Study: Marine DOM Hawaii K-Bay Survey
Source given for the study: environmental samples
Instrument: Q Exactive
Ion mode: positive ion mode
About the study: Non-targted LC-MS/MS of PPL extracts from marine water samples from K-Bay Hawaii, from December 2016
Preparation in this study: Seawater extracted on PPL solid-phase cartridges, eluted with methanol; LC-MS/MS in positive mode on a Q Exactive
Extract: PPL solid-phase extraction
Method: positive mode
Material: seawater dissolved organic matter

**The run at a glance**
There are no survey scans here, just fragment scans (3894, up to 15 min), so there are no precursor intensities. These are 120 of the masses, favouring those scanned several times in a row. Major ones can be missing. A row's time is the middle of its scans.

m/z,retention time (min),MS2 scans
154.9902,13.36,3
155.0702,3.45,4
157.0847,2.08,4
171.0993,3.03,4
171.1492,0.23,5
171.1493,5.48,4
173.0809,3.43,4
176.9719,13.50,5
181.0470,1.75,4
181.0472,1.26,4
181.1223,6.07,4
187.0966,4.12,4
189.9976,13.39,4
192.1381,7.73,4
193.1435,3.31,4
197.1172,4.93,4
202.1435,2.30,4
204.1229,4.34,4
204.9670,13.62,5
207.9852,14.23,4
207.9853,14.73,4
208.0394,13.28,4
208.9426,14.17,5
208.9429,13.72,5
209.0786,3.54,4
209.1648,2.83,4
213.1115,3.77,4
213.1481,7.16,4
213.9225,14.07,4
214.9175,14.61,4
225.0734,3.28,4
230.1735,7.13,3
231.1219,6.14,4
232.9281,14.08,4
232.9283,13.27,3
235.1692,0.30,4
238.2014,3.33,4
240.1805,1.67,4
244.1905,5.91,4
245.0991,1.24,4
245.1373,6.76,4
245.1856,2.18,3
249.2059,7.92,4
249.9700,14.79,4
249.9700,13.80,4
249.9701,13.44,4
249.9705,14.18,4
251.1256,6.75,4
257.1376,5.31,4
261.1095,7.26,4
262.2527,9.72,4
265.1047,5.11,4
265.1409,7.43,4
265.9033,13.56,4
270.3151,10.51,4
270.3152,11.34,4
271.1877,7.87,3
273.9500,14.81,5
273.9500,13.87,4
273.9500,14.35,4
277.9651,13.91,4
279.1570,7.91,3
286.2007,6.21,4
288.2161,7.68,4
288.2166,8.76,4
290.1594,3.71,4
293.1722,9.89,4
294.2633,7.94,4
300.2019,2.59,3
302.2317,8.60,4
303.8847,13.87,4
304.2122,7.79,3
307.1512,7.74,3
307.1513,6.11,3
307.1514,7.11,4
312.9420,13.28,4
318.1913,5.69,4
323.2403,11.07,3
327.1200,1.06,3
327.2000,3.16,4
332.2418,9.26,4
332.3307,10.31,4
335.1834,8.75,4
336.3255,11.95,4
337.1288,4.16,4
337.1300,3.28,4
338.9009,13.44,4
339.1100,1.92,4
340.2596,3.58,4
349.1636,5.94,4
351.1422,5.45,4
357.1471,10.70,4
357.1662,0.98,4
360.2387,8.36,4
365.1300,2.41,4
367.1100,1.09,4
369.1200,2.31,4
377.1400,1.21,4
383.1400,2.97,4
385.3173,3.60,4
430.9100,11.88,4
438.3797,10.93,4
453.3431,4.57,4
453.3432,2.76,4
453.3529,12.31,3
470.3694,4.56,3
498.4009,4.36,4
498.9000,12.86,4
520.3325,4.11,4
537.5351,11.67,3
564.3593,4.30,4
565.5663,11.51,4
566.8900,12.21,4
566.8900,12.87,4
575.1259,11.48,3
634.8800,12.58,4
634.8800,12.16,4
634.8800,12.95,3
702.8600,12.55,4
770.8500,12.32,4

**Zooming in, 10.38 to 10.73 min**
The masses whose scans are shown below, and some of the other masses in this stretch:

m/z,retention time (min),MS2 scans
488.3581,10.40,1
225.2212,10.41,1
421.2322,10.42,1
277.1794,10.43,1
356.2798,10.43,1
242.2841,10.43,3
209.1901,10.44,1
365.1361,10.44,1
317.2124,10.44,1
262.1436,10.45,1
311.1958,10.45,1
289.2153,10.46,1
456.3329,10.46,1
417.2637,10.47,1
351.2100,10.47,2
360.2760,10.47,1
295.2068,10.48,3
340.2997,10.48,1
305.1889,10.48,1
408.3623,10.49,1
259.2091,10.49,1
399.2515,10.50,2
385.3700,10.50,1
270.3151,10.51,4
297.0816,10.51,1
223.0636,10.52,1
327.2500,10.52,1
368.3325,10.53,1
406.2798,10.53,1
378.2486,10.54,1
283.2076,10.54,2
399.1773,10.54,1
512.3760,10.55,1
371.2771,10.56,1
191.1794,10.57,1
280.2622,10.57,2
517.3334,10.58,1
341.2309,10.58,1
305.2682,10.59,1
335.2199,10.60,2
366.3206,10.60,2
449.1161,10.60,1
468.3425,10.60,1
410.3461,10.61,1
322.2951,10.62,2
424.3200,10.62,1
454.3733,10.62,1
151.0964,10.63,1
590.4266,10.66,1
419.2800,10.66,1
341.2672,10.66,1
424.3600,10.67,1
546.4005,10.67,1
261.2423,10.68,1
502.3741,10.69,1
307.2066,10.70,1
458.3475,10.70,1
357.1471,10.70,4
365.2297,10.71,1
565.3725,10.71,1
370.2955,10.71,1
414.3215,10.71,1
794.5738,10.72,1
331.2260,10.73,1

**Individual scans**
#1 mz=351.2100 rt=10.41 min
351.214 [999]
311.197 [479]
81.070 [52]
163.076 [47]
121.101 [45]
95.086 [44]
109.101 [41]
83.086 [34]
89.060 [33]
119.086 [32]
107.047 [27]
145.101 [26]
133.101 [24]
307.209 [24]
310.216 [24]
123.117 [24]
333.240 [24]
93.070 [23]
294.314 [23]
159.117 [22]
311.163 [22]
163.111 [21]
Low-mass fragments fit 145.101 C11H13+, 133.101 C10H13+, 121.101 C9H13+, 119.086 C9H11+, 109.101 C8H13+, 95.086 C7H11+, 89.060 C4H9O2+, 83.086 C6H11+, 81.070 C6H9+. No formula scored well. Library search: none.

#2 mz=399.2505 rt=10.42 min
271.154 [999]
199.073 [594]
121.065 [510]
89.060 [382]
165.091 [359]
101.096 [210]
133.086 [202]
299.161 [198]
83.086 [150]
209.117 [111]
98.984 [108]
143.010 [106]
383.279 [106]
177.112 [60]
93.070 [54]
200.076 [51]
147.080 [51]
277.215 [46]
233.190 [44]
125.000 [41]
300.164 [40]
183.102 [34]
Ion formula probably C18H40O7P+. Estimated probability 0.74.
Annotated peaks: 299.161 = C12H28O6P+; 233.190 = C16H25O+; 209.117 = C12H17O3+; 199.073 = C6H16O5P+; 177.112 = C8H17O4+; 165.091 = C10H13O2+; 147.080 = C10H11O+; 143.010 = C2H8O5P+; 133.086 = C6H13O3+; 125.000 = C2H6O4P+; 121.065 = C8H9O+; 101.096 = C6H13O+; 98.984 = H4O4P+; 93.070 = C7H9+; 89.060 = C4H9O2+; 83.086 = C6H11+

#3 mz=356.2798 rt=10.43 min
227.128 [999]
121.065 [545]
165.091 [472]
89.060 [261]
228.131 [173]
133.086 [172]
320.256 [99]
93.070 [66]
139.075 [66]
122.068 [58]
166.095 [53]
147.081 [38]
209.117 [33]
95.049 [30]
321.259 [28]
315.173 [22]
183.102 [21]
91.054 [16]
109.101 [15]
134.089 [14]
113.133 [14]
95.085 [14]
[M+NH4]+ of C20H34O4; best candidate, uncertain: CC(C)(C)CC(C)(C)c1ccc(OCCOCCOCCO)cc1. Estimated probability 0.62.
Structure candidates for C20H34O4 [M+NH4]+, most likely first: CC(C)(C)CC(C)(C)c1ccc(OCCOCCOCCO)cc1 0.62; CCCCCC(C)(C)c1ccc(OCCOCCOCCO)cc1 0.06; not listed 0.32
Annotated peaks: 227.128 = C12H19O4+; 165.091 = C10H13O2+; 139.075 = C8H11O2+; 121.065 = C8H9O+; 93.070 = C7H9+

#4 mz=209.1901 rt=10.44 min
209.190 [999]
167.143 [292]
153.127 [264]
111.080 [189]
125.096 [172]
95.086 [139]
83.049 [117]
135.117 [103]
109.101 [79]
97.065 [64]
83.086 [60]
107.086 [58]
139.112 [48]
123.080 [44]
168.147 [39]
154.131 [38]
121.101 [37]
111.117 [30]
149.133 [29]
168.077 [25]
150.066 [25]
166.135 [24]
Ion formula C14H25O+; adduct and structure open. Estimated probability 1.00.
Annotated peaks: 209.190 = precursor; 167.143 = C11H19O+; 153.127 = C10H17O+; 149.133 = C11H17+; 139.112 = C9H15O+; 135.117 = C10H15+; 125.096 = C8H13O+; 123.080 = C8H11O+; 121.101 = C9H13+; 111.117 = C8H15+; 111.080 = C7H11O+; 109.101 = C8H13+; 107.086 = C8H11+; 97.065 = C6H9O+; 95.086 = C7H11+; 83.086 = C6H11+; 83.049 = C5H7O+

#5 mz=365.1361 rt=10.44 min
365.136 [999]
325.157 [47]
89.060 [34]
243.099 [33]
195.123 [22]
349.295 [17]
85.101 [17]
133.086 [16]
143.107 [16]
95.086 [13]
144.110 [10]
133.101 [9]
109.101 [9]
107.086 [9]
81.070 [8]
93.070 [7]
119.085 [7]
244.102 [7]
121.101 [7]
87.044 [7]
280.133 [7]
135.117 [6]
Ion formula probably C20H22NaO5+. Estimated probability 0.53.
Annotated peaks: 365.136 = precursor; 243.099 = C13H16NaO3+; 143.107 = C8H15O2+; 135.117 = C10H15+; 133.101 = C10H13+; 121.101 = C9H13+; 119.085 = C9H11+; 109.101 = C8H13+; 107.086 = C8H11+; 95.086 = C7H11+; 93.070 = C7H9+; 87.044 = C4H7O2+; 85.101 = C6H13+; 81.070 = C6H9+

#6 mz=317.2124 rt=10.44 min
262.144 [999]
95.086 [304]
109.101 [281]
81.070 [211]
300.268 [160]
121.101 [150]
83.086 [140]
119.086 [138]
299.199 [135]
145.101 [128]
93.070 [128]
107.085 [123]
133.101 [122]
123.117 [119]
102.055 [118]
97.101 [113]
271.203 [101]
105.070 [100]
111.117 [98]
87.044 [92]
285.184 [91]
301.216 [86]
Ion formula C20H29O3+; adduct and structure open. Estimated probability 1.00.
Structure candidates for C20H28O3 [M+H]+, most likely first: CC(C)(O)c1ccc2c(c1)CCC1C(C)(C(=O)O)CCCC21C 0.16; Hardwickic acid, CC1CCC2(C)C(C(=O)O)=CCCC2C1(C)CCc1ccoc1 0.05; hydroxyretinoate, CC(C=CC1=C(C)C(O)CCC1(C)C)=CC=CC(C)=CC(=O)O 0.05; 4beta-Carboxy-19-nortotarol, CC(C)c1c(O)ccc2c1CCC1C(C)(C(=O)O)CCCC21C 0.04; not listed 0.70
Annotated peaks: 299.199 = C20H27O2+; 285.184 = C19H25O2+; 145.101 = C11H13+; 133.101 = C10H13+; 123.117 = C9H15+; 121.101 = C9H13+; 119.086 = C9H11+; 111.117 = C8H15+; 109.101 = C8H13+; 107.085 = C8H11+; 105.070 = C8H9+; 97.101 = C7H13+; 95.086 = C7H11+; 93.070 = C7H9+; 87.044 = C4H7O2+; 83.086 = C6H11+; 81.070 = C6H9+

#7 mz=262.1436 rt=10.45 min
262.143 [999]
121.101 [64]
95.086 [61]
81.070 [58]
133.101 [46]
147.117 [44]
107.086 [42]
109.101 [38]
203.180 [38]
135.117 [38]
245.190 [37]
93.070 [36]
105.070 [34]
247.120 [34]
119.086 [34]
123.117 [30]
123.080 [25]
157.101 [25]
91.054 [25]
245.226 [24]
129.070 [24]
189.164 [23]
Ion formula C15H20NO3+; adduct and structure open. Estimated probability 0.99.
Annotated peaks: 262.143 = precursor; 247.120 = C14H17NO3+•; 157.101 = C12H13+; 147.117 = C11H15+; 135.117 = C10H15+; 133.101 = C10H13+; 129.070 = C10H9+; 123.117 = C9H15+; 123.080 = C8H11O+; 121.101 = C9H13+; 119.086 = C9H11+; 109.101 = C8H13+; 107.086 = C8H11+; 105.070 = C8H9+; 95.086 = C7H11+; 93.070 = C7H9+; 91.054 = C7H7+; 81.070 = C6H9+

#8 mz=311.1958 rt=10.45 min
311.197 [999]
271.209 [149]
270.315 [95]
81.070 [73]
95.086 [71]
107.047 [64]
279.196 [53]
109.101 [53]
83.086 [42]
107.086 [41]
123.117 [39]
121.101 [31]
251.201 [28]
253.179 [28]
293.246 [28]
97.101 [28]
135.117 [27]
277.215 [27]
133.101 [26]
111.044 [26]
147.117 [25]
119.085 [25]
Low-mass fragments fit 147.117 C11H15+, 135.117 C10H15+, 133.101 C10H13+, 123.117 C9H15+, 121.101 C9H13+, 119.085 C9H11+, 109.101 C8H13+, 107.086 C8H11+, 97.101 C7H13+, 95.086 C7H11+, 83.086 C6H11+, 81.070 C6H9+. No formula scored well. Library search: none.

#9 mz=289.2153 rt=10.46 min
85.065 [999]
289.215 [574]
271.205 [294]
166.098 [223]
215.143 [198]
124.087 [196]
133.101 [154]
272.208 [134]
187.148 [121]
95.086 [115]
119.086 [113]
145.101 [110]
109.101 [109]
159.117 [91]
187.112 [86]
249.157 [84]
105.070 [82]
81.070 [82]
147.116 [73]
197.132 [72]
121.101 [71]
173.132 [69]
Ion formula C19H29O2+; adduct and structure open. Estimated probability 1.00.
Annotated peaks: 289.215 = precursor; 271.205 = C19H27O+; 215.143 = C15H19O+; 187.148 = C14H19+; 187.112 = C13H15O+; 173.132 = C13H17+; 159.117 = C12H15+; 147.116 = C11H15+; 145.101 = C11H13+; 133.101 = C10H13+; 121.101 = C9H13+; 119.086 = C9H11+; 109.101 = C8H13+; 105.070 = C8H9+; 95.086 = C7H11+; 85.065 = C5H9O+; 81.070 = C6H9+

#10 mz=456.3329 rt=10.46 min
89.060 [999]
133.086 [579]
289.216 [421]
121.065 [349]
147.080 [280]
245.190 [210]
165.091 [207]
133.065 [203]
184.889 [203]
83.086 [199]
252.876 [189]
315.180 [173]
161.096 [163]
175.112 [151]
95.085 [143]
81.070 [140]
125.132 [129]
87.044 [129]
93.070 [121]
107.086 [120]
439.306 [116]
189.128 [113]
Losses from the precursor: NH3 to 439.306. Candidate ion formulas, none certain: C25H46NO6+ 0.77. If right, neutral C25H42O6, [M+NH4]+. Under C25H46NO6+: assigned ions: 439.306 C25H43O6+, 315.180 C16H27O6+, 245.190 C17H25O+, 189.128 C13H17O+, 175.112 C12H15O+, 165.091 C10H13O2+, 161.096 C11H13O+, 147.080 C10H11O+, 133.065 C9H9O+, 125.132 C9H17+, 121.065 C8H9O+, 107.086 C8H11+, 95.085 C7H11+, 93.070 C7H9+, 87.044 C4H7O2+, 83.086 C6H11+, 81.070 C6H9+. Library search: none.

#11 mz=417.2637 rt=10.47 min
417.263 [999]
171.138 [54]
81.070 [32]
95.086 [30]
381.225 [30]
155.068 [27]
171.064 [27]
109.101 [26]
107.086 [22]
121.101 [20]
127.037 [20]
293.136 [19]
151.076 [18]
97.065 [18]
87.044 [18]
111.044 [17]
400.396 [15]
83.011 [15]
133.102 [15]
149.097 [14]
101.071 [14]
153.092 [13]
Ion formula probably C25H37O5+. Estimated probability 0.81.
Structure candidates for C25H36O5 [M+H]+, most likely first: CC(=CCCC(C)(O)CCCc1ccco1)CCCC(C)C=C1OC(=O)C(C)=C1O 0.09; manoalide, CC(=CCCC1=CCC(C2=CC(=O)OC2O)OC1O)CCC1=C(C)CCCC1(C)C 0.09; CC(=CCCC(C)(O)CCCC(C)C=C1OC(=O)C(C)=C1O)CCCc1ccoc1 0.09; not listed 0.73
Annotated peaks: 417.263 = precursor; 171.138 = C10H19O2+; 153.092 = C9H13O2+; 151.076 = C9H11O2+; 149.097 = C10H13O+; 133.102 = C10H13+; 121.101 = C9H13+; 111.044 = C6H7O2+; 109.101 = C8H13+; 107.086 = C8H11+; 97.065 = C6H9O+; 95.086 = C7H11+; 87.044 = C4H7O2+; 81.070 = C6H9+

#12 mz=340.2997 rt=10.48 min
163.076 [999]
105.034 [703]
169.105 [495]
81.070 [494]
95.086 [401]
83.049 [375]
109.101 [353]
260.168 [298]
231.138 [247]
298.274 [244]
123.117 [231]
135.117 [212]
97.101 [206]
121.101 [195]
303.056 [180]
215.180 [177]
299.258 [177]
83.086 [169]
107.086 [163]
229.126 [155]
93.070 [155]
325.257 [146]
Low-mass fragments fit 135.117 C10H15+, 123.117 C9H15+, 121.101 C9H13+, 109.101 C8H13+, 107.086 C8H11+, 97.101 C7H13+, 95.086 C7H11+, 93.070 C7H9+, 83.086 C6H11+, 83.049 C5H7O+, 81.070 C6H9+. No formula scored well. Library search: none.

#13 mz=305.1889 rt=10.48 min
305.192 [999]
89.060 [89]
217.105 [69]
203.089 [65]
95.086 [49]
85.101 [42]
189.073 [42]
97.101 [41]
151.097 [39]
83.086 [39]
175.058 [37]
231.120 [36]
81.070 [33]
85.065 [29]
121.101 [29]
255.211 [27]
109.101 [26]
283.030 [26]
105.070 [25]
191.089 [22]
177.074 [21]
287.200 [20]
Low-mass fragments fit 121.101 C9H13+, 109.101 C8H13+, 105.070 C8H9+, 97.101 C7H13+, 95.086 C7H11+, 89.060 C4H9O2+, 85.101 C6H13+, 85.065 C5H9O+, 83.086 C6H11+, 81.070 C6H9+. No formula scored well. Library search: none.

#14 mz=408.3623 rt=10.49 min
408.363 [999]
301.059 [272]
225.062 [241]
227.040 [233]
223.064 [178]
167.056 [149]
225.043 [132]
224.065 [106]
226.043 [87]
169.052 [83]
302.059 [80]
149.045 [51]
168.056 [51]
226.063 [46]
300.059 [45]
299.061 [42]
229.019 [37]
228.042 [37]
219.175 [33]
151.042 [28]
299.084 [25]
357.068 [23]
No formula scored well. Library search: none.

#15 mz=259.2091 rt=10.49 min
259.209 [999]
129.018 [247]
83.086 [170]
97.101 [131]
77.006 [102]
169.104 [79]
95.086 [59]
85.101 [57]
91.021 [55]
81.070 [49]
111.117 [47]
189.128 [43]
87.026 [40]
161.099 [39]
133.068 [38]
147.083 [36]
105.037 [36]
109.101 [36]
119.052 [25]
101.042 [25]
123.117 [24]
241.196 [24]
Likely formula C15H30OS ([M+H]+, ion C15H31OS+). A better scan would help confirm this. Estimated probability 0.77.
Annotated peaks: 259.209 = precursor; 161.099 = C8H17OS+; 147.083 = C7H15OS+; 133.068 = C6H13OS+; 123.117 = C9H15+; 119.052 = C5H11OS+; 111.117 = C8H15+; 109.101 = C8H13+; 105.037 = C4H9OS+; 101.042 = C5H9S+; 97.101 = C7H13+; 95.086 = C7H11+; 91.021 = C3H7OS+; 87.026 = C4H7S+; 85.101 = C6H13+; 83.086 = C6H11+; 81.070 = C6H9+; 77.006 = C2H5OS+

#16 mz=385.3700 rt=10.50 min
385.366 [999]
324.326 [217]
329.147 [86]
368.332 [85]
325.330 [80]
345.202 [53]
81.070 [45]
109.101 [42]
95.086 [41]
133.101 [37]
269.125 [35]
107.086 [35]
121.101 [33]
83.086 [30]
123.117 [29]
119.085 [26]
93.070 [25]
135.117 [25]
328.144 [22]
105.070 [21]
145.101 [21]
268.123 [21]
Low-mass fragments fit 145.101 C11H13+, 135.117 C10H15+, 133.101 C10H13+, 123.117 C9H15+, 121.101 C9H13+, 119.085 C9H11+, 109.101 C8H13+, 107.086 C8H11+, 105.070 C8H9+, 95.086 C7H11+, 93.070 C7H9+, 83.086 C6H11+, 81.070 C6H9+. No formula scored well. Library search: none.

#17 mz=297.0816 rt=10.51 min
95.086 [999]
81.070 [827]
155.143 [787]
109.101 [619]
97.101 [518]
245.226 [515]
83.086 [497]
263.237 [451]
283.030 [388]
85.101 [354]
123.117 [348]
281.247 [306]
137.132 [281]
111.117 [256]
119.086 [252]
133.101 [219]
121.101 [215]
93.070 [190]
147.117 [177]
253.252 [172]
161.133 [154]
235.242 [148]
Low-mass fragments fit 95.086 C7H11+, 93.070 C7H9+, 85.101 C6H13+, 83.086 C6H11+, 81.070 C6H9+. No formula scored well. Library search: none.

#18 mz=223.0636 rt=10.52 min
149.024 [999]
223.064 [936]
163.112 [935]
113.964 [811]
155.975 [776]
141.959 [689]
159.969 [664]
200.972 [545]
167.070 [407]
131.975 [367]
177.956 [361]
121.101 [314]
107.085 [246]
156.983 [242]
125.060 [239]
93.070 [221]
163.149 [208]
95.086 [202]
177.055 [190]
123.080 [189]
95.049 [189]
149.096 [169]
Likely inorganic or metal-containing ion. A better scan would help confirm this. Estimated probability 0.78.

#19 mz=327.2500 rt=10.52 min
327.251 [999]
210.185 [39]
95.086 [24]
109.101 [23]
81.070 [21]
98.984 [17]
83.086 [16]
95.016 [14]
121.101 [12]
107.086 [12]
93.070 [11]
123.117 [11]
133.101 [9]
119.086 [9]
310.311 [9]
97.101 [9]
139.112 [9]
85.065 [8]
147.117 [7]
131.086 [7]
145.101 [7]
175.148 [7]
Ion formula C17H36NaO4+; adduct and structure open. Estimated probability 0.95. Class: Organooxygen compounds. Another ion of the same compound would help confirm this.
Annotated peaks: 327.251 = precursor; 175.148 = C13H19+; 147.117 = C11H15+; 139.112 = C9H15O+; 133.101 = C10H13+; 123.117 = C9H15+; 121.101 = C9H13+; 119.086 = C9H11+; 109.101 = C8H13+; 107.086 = C8H11+; 97.101 = C7H13+; 95.086 = C7H11+; 93.070 = C7H9+; 85.065 = C5H9O+; 83.086 = C6H11+; 81.070 = C6H9+

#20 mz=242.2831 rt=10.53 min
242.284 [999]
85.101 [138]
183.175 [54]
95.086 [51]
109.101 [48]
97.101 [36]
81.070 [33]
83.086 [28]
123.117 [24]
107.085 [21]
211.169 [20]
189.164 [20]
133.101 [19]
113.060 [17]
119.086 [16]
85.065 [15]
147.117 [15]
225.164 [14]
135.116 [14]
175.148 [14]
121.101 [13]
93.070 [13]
Ion formula C16H36N+; adduct and structure open.

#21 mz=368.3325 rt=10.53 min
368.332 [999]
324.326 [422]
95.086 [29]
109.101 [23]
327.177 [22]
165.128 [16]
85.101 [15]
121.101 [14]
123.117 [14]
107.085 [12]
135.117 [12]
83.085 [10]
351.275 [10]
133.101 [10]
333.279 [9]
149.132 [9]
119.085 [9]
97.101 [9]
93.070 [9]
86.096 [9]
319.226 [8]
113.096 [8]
Low-mass fragments fit 109.101 C8H13+, 95.086 C7H11+. No formula scored well. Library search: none.

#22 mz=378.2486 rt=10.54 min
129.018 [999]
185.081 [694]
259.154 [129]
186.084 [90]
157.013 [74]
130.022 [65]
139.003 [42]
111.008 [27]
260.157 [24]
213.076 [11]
[M+NH4]+ of Tributyl citrate (C18H32O7); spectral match. CCCCOC(=O)CC(O)(CC(=O)OCCCC)C(=O)OCCCC.
Annotated peaks: 259.154 = C13H23O5+; 185.081 = C9H13O4+; 157.013 = C6H5O5+; 129.018 = C5H5O4+; 111.008 = C5H3O3+

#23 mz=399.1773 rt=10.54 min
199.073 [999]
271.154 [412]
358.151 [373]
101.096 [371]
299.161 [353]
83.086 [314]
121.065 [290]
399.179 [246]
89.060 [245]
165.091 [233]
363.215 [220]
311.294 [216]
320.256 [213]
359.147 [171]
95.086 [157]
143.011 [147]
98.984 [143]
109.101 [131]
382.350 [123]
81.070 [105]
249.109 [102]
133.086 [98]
Appears at about the same time as scan 22, and the two masses fit one molecule, C18H32O7, as [M+NH4]+ there and [M+K]+ here. Without that clue: Low-mass fragments fit 109.101 C8H13+, 95.086 C7H11+, 89.060 C4H9O2+, 83.086 C6H11+, 81.070 C6H9+. No formula scored well. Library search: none.

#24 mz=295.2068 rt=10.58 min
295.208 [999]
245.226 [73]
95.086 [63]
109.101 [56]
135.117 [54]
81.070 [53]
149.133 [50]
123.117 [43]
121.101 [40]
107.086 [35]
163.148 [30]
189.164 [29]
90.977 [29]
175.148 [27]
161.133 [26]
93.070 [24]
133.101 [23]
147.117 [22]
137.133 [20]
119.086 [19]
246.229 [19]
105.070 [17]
Low-mass fragments fit 163.148 C12H19+, 161.133 C12H17+, 149.133 C11H17+, 147.117 C11H15+, 137.133 C10H17+, 135.117 C10H15+, 133.101 C10H13+, 123.117 C9H15+, 121.101 C9H13+, 119.086 C9H11+, 109.101 C8H13+, 107.086 C8H11+, 105.070 C8H9+, 95.086 C7H11+, 93.070 C7H9+, 81.070 C6H9+. No formula scored well. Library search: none.

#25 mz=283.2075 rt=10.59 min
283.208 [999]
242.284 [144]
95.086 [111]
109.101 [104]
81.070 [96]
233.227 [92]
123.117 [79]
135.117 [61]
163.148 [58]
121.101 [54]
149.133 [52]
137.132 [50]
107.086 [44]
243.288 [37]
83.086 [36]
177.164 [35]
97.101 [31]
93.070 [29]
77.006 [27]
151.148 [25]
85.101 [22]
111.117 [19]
Ion formula probably C17H31OS+. Estimated probability 0.61.
Annotated peaks: 283.208 = precursor; 233.227 = C17H29+; 177.164 = C13H21+; 163.148 = C12H19+; 151.148 = C11H19+; 149.133 = C11H17+; 137.132 = C10H17+; 135.117 = C10H15+; 123.117 = C9H15+; 121.101 = C9H13+; 111.117 = C8H15+; 109.101 = C8H13+; 107.086 = C8H11+; 97.101 = C7H13+; 95.086 = C7H11+; 93.070 = C7H9+; 85.101 = C6H13+; 83.086 = C6H11+; 81.070 = C6H9+; 77.006 = C2H5OS+

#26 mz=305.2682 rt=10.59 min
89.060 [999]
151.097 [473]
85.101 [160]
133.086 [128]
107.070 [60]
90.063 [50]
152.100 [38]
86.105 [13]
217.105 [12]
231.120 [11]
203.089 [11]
Tentatively 2-[2-(2-undecoxyethoxy)ethoxy]ethanol, CCCCCCCCCCCOCCOCCOCCO or a related isomer (C17H36O4, [M+H]+). Estimated probability 0.68. Class: Organooxygen compounds.
Annotated peaks: 151.097 = C6H15O4+; 107.070 = C4H11O3+; 85.101 = C6H13+

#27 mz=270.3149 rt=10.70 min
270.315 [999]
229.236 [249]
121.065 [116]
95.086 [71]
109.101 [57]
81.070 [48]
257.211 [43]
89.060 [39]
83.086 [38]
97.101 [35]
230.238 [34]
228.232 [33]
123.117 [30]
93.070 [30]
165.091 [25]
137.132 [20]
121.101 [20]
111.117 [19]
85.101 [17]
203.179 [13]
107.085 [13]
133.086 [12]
Ion formula probably C18H40N+. A better scan would help confirm this.

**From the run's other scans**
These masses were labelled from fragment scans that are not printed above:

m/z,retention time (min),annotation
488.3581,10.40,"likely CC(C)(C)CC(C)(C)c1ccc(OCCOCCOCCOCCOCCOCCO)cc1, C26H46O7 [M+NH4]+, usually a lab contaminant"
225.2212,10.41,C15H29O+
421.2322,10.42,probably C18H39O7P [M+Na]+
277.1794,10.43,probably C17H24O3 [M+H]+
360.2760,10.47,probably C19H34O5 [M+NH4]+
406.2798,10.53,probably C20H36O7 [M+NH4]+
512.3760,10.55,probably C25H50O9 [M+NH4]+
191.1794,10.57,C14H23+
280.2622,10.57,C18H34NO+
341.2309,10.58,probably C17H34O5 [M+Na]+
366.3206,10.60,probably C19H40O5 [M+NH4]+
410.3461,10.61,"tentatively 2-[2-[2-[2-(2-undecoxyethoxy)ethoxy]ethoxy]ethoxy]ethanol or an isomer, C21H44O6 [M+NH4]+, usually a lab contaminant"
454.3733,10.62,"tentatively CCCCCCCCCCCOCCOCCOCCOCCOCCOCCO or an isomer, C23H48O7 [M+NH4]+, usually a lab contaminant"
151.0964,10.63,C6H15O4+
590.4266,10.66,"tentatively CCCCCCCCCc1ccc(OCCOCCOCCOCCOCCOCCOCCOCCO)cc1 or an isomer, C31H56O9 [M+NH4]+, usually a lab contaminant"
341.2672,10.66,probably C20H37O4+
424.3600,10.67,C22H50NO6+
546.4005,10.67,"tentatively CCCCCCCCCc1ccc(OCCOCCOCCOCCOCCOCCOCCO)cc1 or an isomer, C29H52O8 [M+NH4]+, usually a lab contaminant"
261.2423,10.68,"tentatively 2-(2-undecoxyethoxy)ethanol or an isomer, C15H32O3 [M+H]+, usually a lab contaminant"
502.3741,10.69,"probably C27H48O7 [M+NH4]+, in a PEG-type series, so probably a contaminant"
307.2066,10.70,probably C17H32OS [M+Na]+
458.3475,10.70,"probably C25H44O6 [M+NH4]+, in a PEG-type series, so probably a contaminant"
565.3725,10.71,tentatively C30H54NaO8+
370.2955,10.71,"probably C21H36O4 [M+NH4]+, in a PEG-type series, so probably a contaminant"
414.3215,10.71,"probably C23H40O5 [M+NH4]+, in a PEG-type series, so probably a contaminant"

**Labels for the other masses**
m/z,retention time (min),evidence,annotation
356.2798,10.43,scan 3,"tentatively CC(C)(C)CC(C)(C)c1ccc(OCCOCCOCCO)cc1, C20H34O4 [M+NH4]+, usually a lab contaminant"
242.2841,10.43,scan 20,probably C16H36N+
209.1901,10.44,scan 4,C14H25O+
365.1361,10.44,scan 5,tentatively C20H22NaO5+
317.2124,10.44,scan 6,C20H29O3+
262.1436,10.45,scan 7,C15H20NO3+
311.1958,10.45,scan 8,unlabelled
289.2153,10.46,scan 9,C19H29O2+
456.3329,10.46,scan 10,unlabelled
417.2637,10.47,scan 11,tentatively C25H37O5+
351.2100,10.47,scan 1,unlabelled
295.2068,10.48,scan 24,unlabelled
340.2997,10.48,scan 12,unlabelled
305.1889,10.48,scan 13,unlabelled
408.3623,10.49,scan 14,unlabelled
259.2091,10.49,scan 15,probably C15H30OS [M+H]+
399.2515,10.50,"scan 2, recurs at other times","tentatively C18H40O7P+ (perhaps background, or a peak's tail)"
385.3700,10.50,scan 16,unlabelled
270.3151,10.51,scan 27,tentatively C18H40N+
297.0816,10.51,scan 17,unlabelled
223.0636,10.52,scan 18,probably an inorganic or metal-containing ion
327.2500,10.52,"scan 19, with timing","probably [M+Na]+ of the molecule that gives 305.2682 (tentatively 2-[2-(2-undecoxyethoxy)ethoxy]ethanol or an isomer), usually a lab contaminant"
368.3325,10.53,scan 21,unlabelled
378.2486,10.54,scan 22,"putatively Tributyl citrate, C18H32O7 [M+NH4]+, usually a lab contaminant"
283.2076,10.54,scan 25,tentatively C17H31OS+
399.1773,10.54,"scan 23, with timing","probably [M+K]+ of the molecule that gives 378.2486 (putatively Tributyl citrate), usually a lab contaminant"
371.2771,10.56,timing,probably [M+Na]+ of the molecule that gives 366.3206 (C19H40O5)
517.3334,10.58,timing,probably [M+Na]+ of the molecule that gives 512.3760 (C25H50O9)
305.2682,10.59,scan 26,"tentatively 2-[2-(2-undecoxyethoxy)ethoxy]ethanol or an isomer, C17H36O4 [M+H]+, usually a lab contaminant"
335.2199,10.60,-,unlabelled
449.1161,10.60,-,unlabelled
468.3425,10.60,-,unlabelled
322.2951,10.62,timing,"probably [M+NH4]+ of the molecule that gives 305.2682 (tentatively 2-[2-(2-undecoxyethoxy)ethoxy]ethanol or an isomer), usually a lab contaminant"
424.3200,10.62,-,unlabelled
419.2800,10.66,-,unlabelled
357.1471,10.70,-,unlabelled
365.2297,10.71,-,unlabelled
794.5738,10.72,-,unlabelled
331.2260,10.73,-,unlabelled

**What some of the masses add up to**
- At 10.54 min, 2 masses probably come from one molecule, putatively Tributyl citrate (C18H32O7), usually a lab contaminant: 378.2486 [M+NH4]+ and 399.1773 [M+K]+.
- At 10.55 min, 2 masses probably come from one molecule, C25H50O9: 512.3760 [M+NH4]+ and 517.3334 [M+Na]+.
- At 10.59 min, 3 masses probably come from one molecule, tentatively 2-[2-(2-undecoxyethoxy)ethoxy]ethanol or an isomer (C17H36O4), usually a lab contaminant: 305.2682 [M+H]+, 327.2500 [M+Na]+ and 322.2951 [M+NH4]+.
- At 10.60 min, 2 masses probably come from one molecule, C19H40O5: 366.3206 [M+NH4]+ and 371.2771 [M+Na]+.